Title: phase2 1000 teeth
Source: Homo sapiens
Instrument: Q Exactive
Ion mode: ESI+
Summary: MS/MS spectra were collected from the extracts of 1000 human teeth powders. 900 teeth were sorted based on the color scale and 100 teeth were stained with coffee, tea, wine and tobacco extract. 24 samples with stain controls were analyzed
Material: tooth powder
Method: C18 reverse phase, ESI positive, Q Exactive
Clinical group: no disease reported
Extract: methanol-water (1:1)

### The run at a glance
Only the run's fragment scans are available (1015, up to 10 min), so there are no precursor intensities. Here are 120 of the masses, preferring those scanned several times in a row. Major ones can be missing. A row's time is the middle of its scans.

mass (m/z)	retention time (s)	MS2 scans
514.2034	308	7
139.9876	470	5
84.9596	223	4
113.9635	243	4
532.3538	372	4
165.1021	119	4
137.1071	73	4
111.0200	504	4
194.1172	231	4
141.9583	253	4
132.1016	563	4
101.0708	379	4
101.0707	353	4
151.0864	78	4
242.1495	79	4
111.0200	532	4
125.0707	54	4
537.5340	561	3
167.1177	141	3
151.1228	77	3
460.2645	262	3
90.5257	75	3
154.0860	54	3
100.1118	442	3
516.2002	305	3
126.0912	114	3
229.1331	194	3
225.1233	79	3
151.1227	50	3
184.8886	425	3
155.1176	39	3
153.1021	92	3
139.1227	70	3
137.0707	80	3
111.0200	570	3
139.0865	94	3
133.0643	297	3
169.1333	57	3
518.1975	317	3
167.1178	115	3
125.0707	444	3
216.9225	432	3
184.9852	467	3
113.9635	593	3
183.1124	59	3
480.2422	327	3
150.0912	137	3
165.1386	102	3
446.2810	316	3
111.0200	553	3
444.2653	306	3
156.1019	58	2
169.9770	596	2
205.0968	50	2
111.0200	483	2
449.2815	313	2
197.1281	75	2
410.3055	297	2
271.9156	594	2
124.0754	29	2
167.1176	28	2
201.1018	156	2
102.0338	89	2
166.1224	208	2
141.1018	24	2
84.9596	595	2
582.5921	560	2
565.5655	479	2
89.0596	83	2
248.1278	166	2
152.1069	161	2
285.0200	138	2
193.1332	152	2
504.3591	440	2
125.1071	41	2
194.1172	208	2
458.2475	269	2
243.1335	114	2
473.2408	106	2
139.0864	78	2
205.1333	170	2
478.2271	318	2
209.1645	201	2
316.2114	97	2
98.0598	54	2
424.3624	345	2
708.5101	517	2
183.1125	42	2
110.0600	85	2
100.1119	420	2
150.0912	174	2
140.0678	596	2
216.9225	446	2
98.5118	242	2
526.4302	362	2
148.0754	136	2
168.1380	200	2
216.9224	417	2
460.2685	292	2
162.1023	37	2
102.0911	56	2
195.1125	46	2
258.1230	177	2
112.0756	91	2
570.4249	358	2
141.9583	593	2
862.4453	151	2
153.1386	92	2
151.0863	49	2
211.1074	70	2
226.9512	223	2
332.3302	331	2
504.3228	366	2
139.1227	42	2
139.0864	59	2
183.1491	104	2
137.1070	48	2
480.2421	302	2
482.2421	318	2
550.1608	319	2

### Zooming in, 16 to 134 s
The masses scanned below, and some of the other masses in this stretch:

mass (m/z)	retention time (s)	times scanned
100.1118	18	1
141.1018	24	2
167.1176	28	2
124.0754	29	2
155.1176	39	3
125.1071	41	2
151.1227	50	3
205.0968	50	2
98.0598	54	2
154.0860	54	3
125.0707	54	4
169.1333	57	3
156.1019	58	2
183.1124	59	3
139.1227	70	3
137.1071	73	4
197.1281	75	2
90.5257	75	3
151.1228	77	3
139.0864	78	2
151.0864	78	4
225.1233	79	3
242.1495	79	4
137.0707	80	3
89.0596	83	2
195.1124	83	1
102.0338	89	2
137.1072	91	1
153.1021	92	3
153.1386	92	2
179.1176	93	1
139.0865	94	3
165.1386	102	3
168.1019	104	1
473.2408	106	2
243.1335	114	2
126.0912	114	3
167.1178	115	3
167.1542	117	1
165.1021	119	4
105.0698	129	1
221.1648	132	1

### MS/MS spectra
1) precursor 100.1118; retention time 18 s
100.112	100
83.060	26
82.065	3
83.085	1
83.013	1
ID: Ion formula probably C6H14N+.

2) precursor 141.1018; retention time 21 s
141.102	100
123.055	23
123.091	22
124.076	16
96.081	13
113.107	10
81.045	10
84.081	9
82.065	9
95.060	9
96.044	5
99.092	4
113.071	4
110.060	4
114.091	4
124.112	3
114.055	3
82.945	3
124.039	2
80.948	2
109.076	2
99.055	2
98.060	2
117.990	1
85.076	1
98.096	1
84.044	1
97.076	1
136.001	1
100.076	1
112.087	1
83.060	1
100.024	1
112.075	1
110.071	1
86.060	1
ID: Ion formula C7H13N2O+; adduct and structure open. (p = 0.99).
Fragment ions: 141.102 = C7H13N2O+ (precursor); 124.076 = C7H10NO+ loss of NH3; 123.091 = C7H11N2+ loss of H2O; 114.091 = C6H12NO+ loss of HCN; 113.107 = C6H13N2+ loss of CO; 113.071 = C5H9N2O+ loss of C2H4; 110.060 = C6H8NO+ loss of CH5N; 109.076 = C6H9N2+ loss of CH4O; 99.092 = C5H11N2+ loss of C2H2O; 99.055 = C4H7N2O+ loss of C3H6; 98.096 = C6H12N+ loss of HNCO; 98.060 = C5H8NO+ loss of C2H5N; 97.076 = C5H9N2+ loss of C2H4O; 96.081 = C6H10N+ loss of CH3NO; 96.044 = C5H6NO+ loss of C2H7N; 95.060 = C5H7N2+ loss of C2H6O; 85.076 = C4H9N2+ loss of C3H4O; 84.081 = C5H10N+ loss of C2H3NO; 84.044 = C4H6NO+ loss of C3H7N; 82.065 = C5H8N+ loss of C2H5NO; 81.045 = C4H5N2+ loss of C3H8O

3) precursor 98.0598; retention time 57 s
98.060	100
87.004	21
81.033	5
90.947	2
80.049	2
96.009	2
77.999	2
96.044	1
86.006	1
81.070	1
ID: Likely formula C5H7NO ([M+H]+, ion C5H8NO+).

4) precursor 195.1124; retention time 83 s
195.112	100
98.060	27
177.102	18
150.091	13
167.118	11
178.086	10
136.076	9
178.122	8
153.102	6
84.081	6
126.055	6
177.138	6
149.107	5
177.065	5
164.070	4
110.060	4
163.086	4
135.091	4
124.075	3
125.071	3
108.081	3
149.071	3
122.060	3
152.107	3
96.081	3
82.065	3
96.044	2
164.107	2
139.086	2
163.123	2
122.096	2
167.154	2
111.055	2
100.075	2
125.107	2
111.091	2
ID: Ion formula C10H15N2O2+; adduct and structure open. (p = 0.99).
Fragment ions: 195.112 = C10H15N2O2+ (precursor); 178.086 = C10H12NO2+ loss of NH3; 177.102 = C10H13N2O+ loss of H2O; 167.118 = C9H15N2O+ loss of CO; 164.070 = C9H10NO2+ loss of CH5N; 163.086 = C9H11N2O+ loss of CH4O; 153.102 = C8H13N2O+ loss of C2H2O; 152.107 = C9H14NO+ loss of HNCO; 150.091 = C9H12NO+ loss of CH3NO; 149.107 = C9H13N2+ loss of CH2O2; 149.071 = C8H9N2O+ loss of C2H6O; 139.086 = C7H11N2O+ loss of C3H4O; 136.076 = C8H10NO+ loss of C2H5NO; 135.091 = C8H11N2+ loss of C2H4O2; 126.055 = C6H8NO2+ loss of C4H7N; 125.107 = C7H13N2+ loss of C3H2O2; 125.071 = C6H9N2O+ loss of C4H6O; 124.075 = C7H10NO+ loss of C3H5NO; 122.096 = C8H12N+ loss of C2H3NO2; 122.060 = C7H8NO+ loss of C3H7NO; 111.091 = C6H11N2+ loss of C4H4O2; 111.055 = C5H7N2O+ loss of C5H8O; 110.060 = C6H8NO+ loss of C4H7NO; 108.081 = C7H10N+ loss of C3H5NO2; 100.075 = C5H10NO+ loss of C5H5NO; 98.060 = C5H8NO+ loss of C5H7NO; 96.081 = C6H10N+ loss of C4H5NO2; 96.044 = C5H6NO+ loss of C5H9NO; 84.081 = C5H10N+ loss of C5H5NO2; 82.065 = C5H8N+ loss of C5H7NO2

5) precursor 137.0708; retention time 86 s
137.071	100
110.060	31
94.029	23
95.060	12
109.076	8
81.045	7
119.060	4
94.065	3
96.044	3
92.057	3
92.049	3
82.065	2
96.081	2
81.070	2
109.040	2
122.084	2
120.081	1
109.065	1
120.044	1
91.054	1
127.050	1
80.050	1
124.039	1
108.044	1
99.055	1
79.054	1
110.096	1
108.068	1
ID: Ion formula C7H9N2O+; adduct and structure open. (p = 1.00).
Fragment ions: 137.071 = C7H9N2O+ (precursor); 119.060 = C7H7N2+ loss of H2O; 110.060 = C6H8NO+ loss of HCN; 109.076 = C6H9N2+ loss of CO; 109.040 = C5H5N2O+ loss of C2H4; 96.044 = C5H6NO+ loss of C2H3N; 95.060 = C5H7N2+ loss of C2H2O; 94.065 = C6H8N+ loss of HNCO; 94.029 = C5H4NO+ loss of C2H5N; 92.049 = C6H6N+ loss of CH3NO; 82.065 = C5H8N+ loss of C2HNO; 81.070 = C6H9+ loss of CN2O; 81.045 = C4H5N2+ loss of C3H4O

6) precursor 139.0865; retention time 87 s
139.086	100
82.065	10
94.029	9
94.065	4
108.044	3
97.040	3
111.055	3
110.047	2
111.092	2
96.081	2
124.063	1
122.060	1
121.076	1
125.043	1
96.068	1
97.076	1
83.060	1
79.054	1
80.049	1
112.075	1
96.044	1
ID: Ion formula C7H11N2O+; adduct and structure open. (p = 1.00).
Fragment ions: 139.086 = C7H11N2O+ (precursor); 124.063 = C6H8N2O+•; 122.060 = C7H8NO+ loss of NH3; 121.076 = C7H9N2+ loss of H2O; 112.075 = C6H10NO+ loss of HCN; 111.092 = C6H11N2+ loss of CO; 111.055 = C5H7N2O+ loss of C2H4; 110.047 = C5H6N2O+•; 108.044 = C6H6NO+ loss of CH5N; 97.076 = C5H9N2+ loss of C2H2O; 97.040 = C4H5N2O+ loss of C3H6; 96.081 = C6H10N+ loss of HNCO; 96.044 = C5H6NO+ loss of C2H5N; 94.065 = C6H8N+ loss of CH3NO; 94.029 = C5H4NO+ loss of C2H7N; 83.060 = C4H7N2+ loss of C3H4O; 82.065 = C5H8N+ loss of C2H3NO; 80.049 = C5H6N+ loss of C2H5NO; 79.054 = C6H7+ loss of CH4N2O
Structure candidates for C7H10N2O [M+H]+, most likely first: 2-methyl-5-prop-2-enyl-4H-pyrazol-3-one, C=CCC1=NN(C)C(=O)C1 10%; 3,6-dimethyl-4-methylidene-1H-pyrimidin-2-one, C=C1C=C(C)NC(=O)N1C 4%; 1-methyl-4,5-dimethylidene-1,3-diazinan-2-one, C=C1CN(C)C(=O)NC1=C 4%; none of these 82%

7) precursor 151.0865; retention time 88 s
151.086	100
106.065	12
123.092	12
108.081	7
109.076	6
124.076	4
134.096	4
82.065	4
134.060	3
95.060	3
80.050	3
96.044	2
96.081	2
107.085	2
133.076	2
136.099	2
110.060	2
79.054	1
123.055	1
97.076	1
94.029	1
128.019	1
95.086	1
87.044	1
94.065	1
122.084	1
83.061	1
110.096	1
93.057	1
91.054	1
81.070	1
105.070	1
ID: Ion formula C8H11N2O+; adduct and structure open. (p = 0.99).
Fragment ions: 151.086 = C8H11N2O+ (precursor); 134.060 = C8H8NO+ loss of NH3; 133.076 = C8H9N2+ loss of H2O; 124.076 = C7H10NO+ loss of HCN; 123.092 = C7H11N2+ loss of CO; 123.055 = C6H7N2O+ loss of C2H4; 110.060 = C6H8NO+ loss of C2H3N; 109.076 = C6H9N2+ loss of C2H2O; 108.081 = C7H10N+ loss of HNCO; 106.065 = C7H8N+ loss of CH3NO; 97.076 = C5H9N2+ loss of C3H2O; 96.081 = C6H10N+ loss of C2HNO; 96.044 = C5H6NO+ loss of C3H5N; 95.086 = C7H11+ loss of CN2O; 95.060 = C5H7N2+ loss of C3H4O; 94.065 = C6H8N+ loss of C2H3NO; 94.029 = C5H4NO+ loss of C3H7N; 91.054 = C7H7+ loss of CH4N2O; 83.061 = C4H7N2+ loss of C4H4O; 82.065 = C5H8N+ loss of C3H3NO; 81.070 = C6H9+ loss of C2H2N2O; 80.050 = C5H6N+ loss of C3H5NO; 79.054 = C6H7+ loss of C2H4N2O

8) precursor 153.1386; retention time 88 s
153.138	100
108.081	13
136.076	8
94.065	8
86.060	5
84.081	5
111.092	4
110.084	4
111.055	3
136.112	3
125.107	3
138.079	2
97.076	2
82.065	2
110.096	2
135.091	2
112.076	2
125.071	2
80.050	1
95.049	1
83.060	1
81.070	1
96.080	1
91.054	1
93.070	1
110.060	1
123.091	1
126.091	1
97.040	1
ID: Ion formula C9H17N2+; adduct and structure open. (p = 1.00).
Fragment ions: 153.138 = C9H17N2+ (precursor); 136.112 = C9H14N+ loss of NH3; 125.107 = C7H13N2+ loss of C2H4; 123.091 = C7H11N2+ loss of C2H6; 111.092 = C6H11N2+ loss of C3H6; 110.096 = C7H12N+ loss of C2H5N; 108.081 = C7H10N+ loss of C2H7N; 97.076 = C5H9N2+ loss of C4H8; 96.080 = C6H10N+ loss of C3H7N; 94.065 = C6H8N+ loss of C3H9N; 93.070 = C7H9+ loss of C2H8N2; 84.081 = C5H10N+ loss of C4H7N; 83.060 = C4H7N2+ loss of C5H10; 82.065 = C5H8N+ loss of C4H9N; 81.070 = C6H9+ loss of C3H8N2; 80.050 = C5H6N+ loss of C4H11N

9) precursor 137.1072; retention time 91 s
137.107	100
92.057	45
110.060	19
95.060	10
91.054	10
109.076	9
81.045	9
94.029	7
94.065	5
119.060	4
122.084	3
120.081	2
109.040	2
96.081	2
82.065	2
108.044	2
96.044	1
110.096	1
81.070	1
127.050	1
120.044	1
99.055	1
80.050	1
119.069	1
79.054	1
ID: Likely formula C8H12N2 ([M+H]+, ion C8H13N2+).

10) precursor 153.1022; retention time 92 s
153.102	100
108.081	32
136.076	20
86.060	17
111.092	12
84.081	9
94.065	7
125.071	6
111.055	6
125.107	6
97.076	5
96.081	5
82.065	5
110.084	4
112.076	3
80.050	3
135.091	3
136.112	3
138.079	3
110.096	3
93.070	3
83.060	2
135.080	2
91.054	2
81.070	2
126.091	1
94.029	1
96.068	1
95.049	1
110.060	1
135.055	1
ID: Ion formula C8H13N2O+; adduct and structure open. (p = 0.99).
Fragment ions: 153.102 = C8H13N2O+ (precursor); 136.076 = C8H10NO+ loss of NH3; 135.091 = C8H11N2+ loss of H2O; 126.091 = C7H12NO+ loss of HCN; 125.107 = C7H13N2+ loss of CO; 125.071 = C6H9N2O+ loss of C2H4; 112.076 = C6H10NO+ loss of C2H3N; 111.092 = C6H11N2+ loss of C2H2O; 111.055 = C5H7N2O+ loss of C3H6; 110.096 = C7H12N+ loss of HNCO; 108.081 = C7H10N+ loss of CH3NO; 97.076 = C5H9N2+ loss of C3H4O; 96.081 = C6H10N+ loss of C2H3NO; 95.049 = C6H7O+ loss of C2H6N2; 94.065 = C6H8N+ loss of C2H5NO; 94.029 = C5H4NO+ loss of C3H9N; 93.070 = C7H9+ loss of CH4N2O; 91.054 = C7H7+ loss of CH6N2O; 86.060 = C4H8NO+ loss of C4H5N; 84.081 = C5H10N+ loss of C3H3NO; 83.060 = C4H7N2+ loss of C4H6O; 82.065 = C5H8N+ loss of C3H5NO; 81.070 = C6H9+ loss of C2H4N2O; 80.050 = C5H6N+ loss of C3H7NO

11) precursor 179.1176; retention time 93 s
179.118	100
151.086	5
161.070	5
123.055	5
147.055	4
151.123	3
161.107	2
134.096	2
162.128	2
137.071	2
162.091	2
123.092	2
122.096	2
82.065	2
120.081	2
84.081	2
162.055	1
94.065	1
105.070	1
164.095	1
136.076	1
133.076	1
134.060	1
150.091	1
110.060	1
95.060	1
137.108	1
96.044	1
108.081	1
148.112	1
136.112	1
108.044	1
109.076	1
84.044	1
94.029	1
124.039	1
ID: Ion formula C10H15N2O+; adduct and structure open. (p = 0.98).
Fragment ions: 179.118 = C10H15N2O+ (precursor); 164.095 = C9H12N2O+•; 162.091 = C10H12NO+ loss of NH3; 161.107 = C10H13N2+ loss of H2O; 151.123 = C9H15N2+ loss of CO; 151.086 = C8H11N2O+ loss of C2H4; 150.091 = C9H12NO+ loss of CH3N; 137.108 = C8H13N2+ loss of C2H2O; 137.071 = C7H9N2O+ loss of C3H6; 136.112 = C9H14N+ loss of HNCO; 136.076 = C8H10NO+ loss of C2H5N; 134.096 = C9H12N+ loss of CH3NO; 134.060 = C8H8NO+ loss of C2H7N; 133.076 = C8H9N2+ loss of C2H6O; 123.092 = C7H11N2+ loss of C3H4O; 123.055 = C6H7N2O+ loss of C4H8; 122.096 = C8H12N+ loss of C2H3NO; 120.081 = C8H10N+ loss of C2H5NO; 110.060 = C6H8NO+ loss of C4H7N; 109.076 = C6H9N2+ loss of C4H6O; 108.081 = C7H10N+ loss of C3H5NO; 108.044 = C6H6NO+ loss of C4H9N; 105.070 = C8H9+ loss of C2H6N2O; 96.044 = C5H6NO+ loss of C5H9N; 95.060 = C5H7N2+ loss of C5H8O; 94.065 = C6H8N+ loss of C4H7NO; 94.029 = C5H4NO+ loss of C5H11N; 84.081 = C5H10N+ loss of C5H5NO; 84.044 = C4H6NO+ loss of C6H9N; 82.065 = C5H8N+ loss of C5H7NO

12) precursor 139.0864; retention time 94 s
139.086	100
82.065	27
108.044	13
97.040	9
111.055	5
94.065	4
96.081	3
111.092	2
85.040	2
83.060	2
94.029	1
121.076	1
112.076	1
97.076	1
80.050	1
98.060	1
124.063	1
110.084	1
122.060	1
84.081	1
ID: Ion formula C7H11N2O+; adduct and structure open. (p = 1.00).
Fragment ions: 139.086 = C7H11N2O+ (precursor); 111.092 = C6H11N2+ loss of CO; 111.055 = C5H7N2O+ loss of C2H4; 108.044 = C6H6NO+ loss of CH5N; 97.040 = C4H5N2O+ loss of C3H6; 96.081 = C6H10N+ loss of HNCO; 94.065 = C6H8N+ loss of CH3NO; 94.029 = C5H4NO+ loss of C2H7N; 85.040 = C3H5N2O+ loss of C4H6; 83.060 = C4H7N2+ loss of C3H4O; 82.065 = C5H8N+ loss of C2H3NO

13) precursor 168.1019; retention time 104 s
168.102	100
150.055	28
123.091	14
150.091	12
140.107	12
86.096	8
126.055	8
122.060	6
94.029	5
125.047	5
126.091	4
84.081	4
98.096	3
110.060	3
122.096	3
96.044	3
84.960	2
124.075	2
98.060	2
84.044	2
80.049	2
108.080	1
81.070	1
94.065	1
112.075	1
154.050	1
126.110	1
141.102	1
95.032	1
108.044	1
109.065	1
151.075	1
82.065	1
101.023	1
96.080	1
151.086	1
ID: Ion formula probably C9H14NO2+. (p = 0.77).
Fragment ions: 168.102 = C9H14NO2+ (precursor); 150.091 = C9H12NO+ loss of H2O; 140.107 = C8H14NO+ loss of CO; 126.091 = C7H12NO+ loss of C2H2O; 126.055 = C6H8NO2+ loss of C3H6; 125.047 = C6H7NO2+•; 124.075 = C7H10NO+ loss of C2H4O; 122.096 = C8H12N+ loss of CH2O2; 122.060 = C7H8NO+ loss of C2H6O; 112.075 = C6H10NO+ loss of C3H4O; 110.060 = C6H8NO+ loss of C3H6O; 108.080 = C7H10N+ loss of C2H4O2; 98.096 = C6H12N+ loss of C3H2O2; 98.060 = C5H8NO+ loss of C4H6O; 96.044 = C5H6NO+ loss of C4H8O; 94.065 = C6H8N+ loss of C3H6O2; 94.029 = C5H4NO+ loss of C4H10O; 86.096 = C5H12N+ loss of C4H2O2; 84.081 = C5H10N+ loss of C4H4O2; 84.044 = C4H6NO+ loss of C5H8O; 81.070 = C6H9+ loss of C3H5NO2; 80.049 = C5H6N+ loss of C4H8O2

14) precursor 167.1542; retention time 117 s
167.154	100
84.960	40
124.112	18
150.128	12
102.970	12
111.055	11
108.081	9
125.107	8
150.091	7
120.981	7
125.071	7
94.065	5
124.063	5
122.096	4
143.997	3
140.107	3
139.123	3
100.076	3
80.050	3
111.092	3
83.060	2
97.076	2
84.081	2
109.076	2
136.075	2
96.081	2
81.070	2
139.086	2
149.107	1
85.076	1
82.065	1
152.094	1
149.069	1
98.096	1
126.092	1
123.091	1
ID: Ion formula probably C10H19N2+.

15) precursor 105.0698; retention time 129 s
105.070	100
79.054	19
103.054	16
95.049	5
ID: Ion formula C8H9+; adduct and structure open.

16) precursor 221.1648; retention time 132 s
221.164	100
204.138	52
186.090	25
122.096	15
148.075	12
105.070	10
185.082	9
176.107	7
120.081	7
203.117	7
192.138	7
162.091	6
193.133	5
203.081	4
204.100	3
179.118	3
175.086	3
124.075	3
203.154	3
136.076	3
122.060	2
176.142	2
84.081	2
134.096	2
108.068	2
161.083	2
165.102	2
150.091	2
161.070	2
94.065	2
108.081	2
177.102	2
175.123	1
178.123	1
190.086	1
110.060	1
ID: Likely formula C13H20N2O ([M+H]+, ion C13H21N2O+). (p = 0.89).
Fragment ions: 221.164 = C13H21N2O+ (precursor); 204.138 = C13H18NO+ loss of NH3; 203.154 = C13H19N2+ loss of H2O; 193.133 = C11H17N2O+ loss of C2H4; 192.138 = C12H18NO+ loss of CH3N; 179.118 = C10H15N2O+ loss of C3H6; 176.142 = C12H18N+ loss of CH3NO; 176.107 = C11H14NO+ loss of C2H7N; 162.091 = C10H12NO+ loss of C3H9N; 148.075 = C9H10NO+ loss of C4H11N; 136.076 = C8H10NO+ loss of C5H11N; 124.075 = C7H10NO+ loss of C6H11N; 122.096 = C8H12N+ loss of C5H9NO; 122.060 = C7H8NO+ loss of C6H13N; 120.081 = C8H10N+ loss of C5H11NO; 105.070 = C8H9+ loss of C5H12N2O; 84.081 = C5H10N+ loss of C8H11NO

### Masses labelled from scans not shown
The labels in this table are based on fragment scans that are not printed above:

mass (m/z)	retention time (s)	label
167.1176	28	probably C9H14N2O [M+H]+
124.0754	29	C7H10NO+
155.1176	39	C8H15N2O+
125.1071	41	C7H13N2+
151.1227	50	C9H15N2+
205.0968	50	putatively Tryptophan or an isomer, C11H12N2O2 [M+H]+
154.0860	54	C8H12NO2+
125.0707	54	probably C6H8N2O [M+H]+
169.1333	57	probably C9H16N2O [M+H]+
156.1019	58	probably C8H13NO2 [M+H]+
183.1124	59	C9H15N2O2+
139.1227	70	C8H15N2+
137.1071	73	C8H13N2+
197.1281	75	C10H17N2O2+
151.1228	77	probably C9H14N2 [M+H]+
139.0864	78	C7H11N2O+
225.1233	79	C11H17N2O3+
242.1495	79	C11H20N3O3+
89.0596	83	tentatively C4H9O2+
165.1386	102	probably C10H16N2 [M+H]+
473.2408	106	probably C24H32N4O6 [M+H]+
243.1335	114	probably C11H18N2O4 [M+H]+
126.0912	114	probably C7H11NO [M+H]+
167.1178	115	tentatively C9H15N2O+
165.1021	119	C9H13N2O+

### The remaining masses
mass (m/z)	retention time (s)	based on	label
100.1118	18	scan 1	tentatively C6H14N+
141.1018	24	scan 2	C7H13N2O+
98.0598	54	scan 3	probably C5H7NO [M+H]+
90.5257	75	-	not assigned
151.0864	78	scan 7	C8H11N2O+
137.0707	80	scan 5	C7H9N2O+
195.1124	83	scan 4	C10H15N2O2+
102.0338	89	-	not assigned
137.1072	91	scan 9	probably C8H12N2 [M+H]+
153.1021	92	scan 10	C8H13N2O+
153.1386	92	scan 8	C9H17N2+
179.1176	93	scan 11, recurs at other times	C10H15N2O+ (perhaps background, or a peak's tail)
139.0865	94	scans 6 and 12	C7H11N2O+
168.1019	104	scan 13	tentatively C9H14NO2+
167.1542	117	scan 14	tentatively C10H19N2+
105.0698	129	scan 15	probably C8H9+
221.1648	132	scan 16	probably C13H20N2O [M+H]+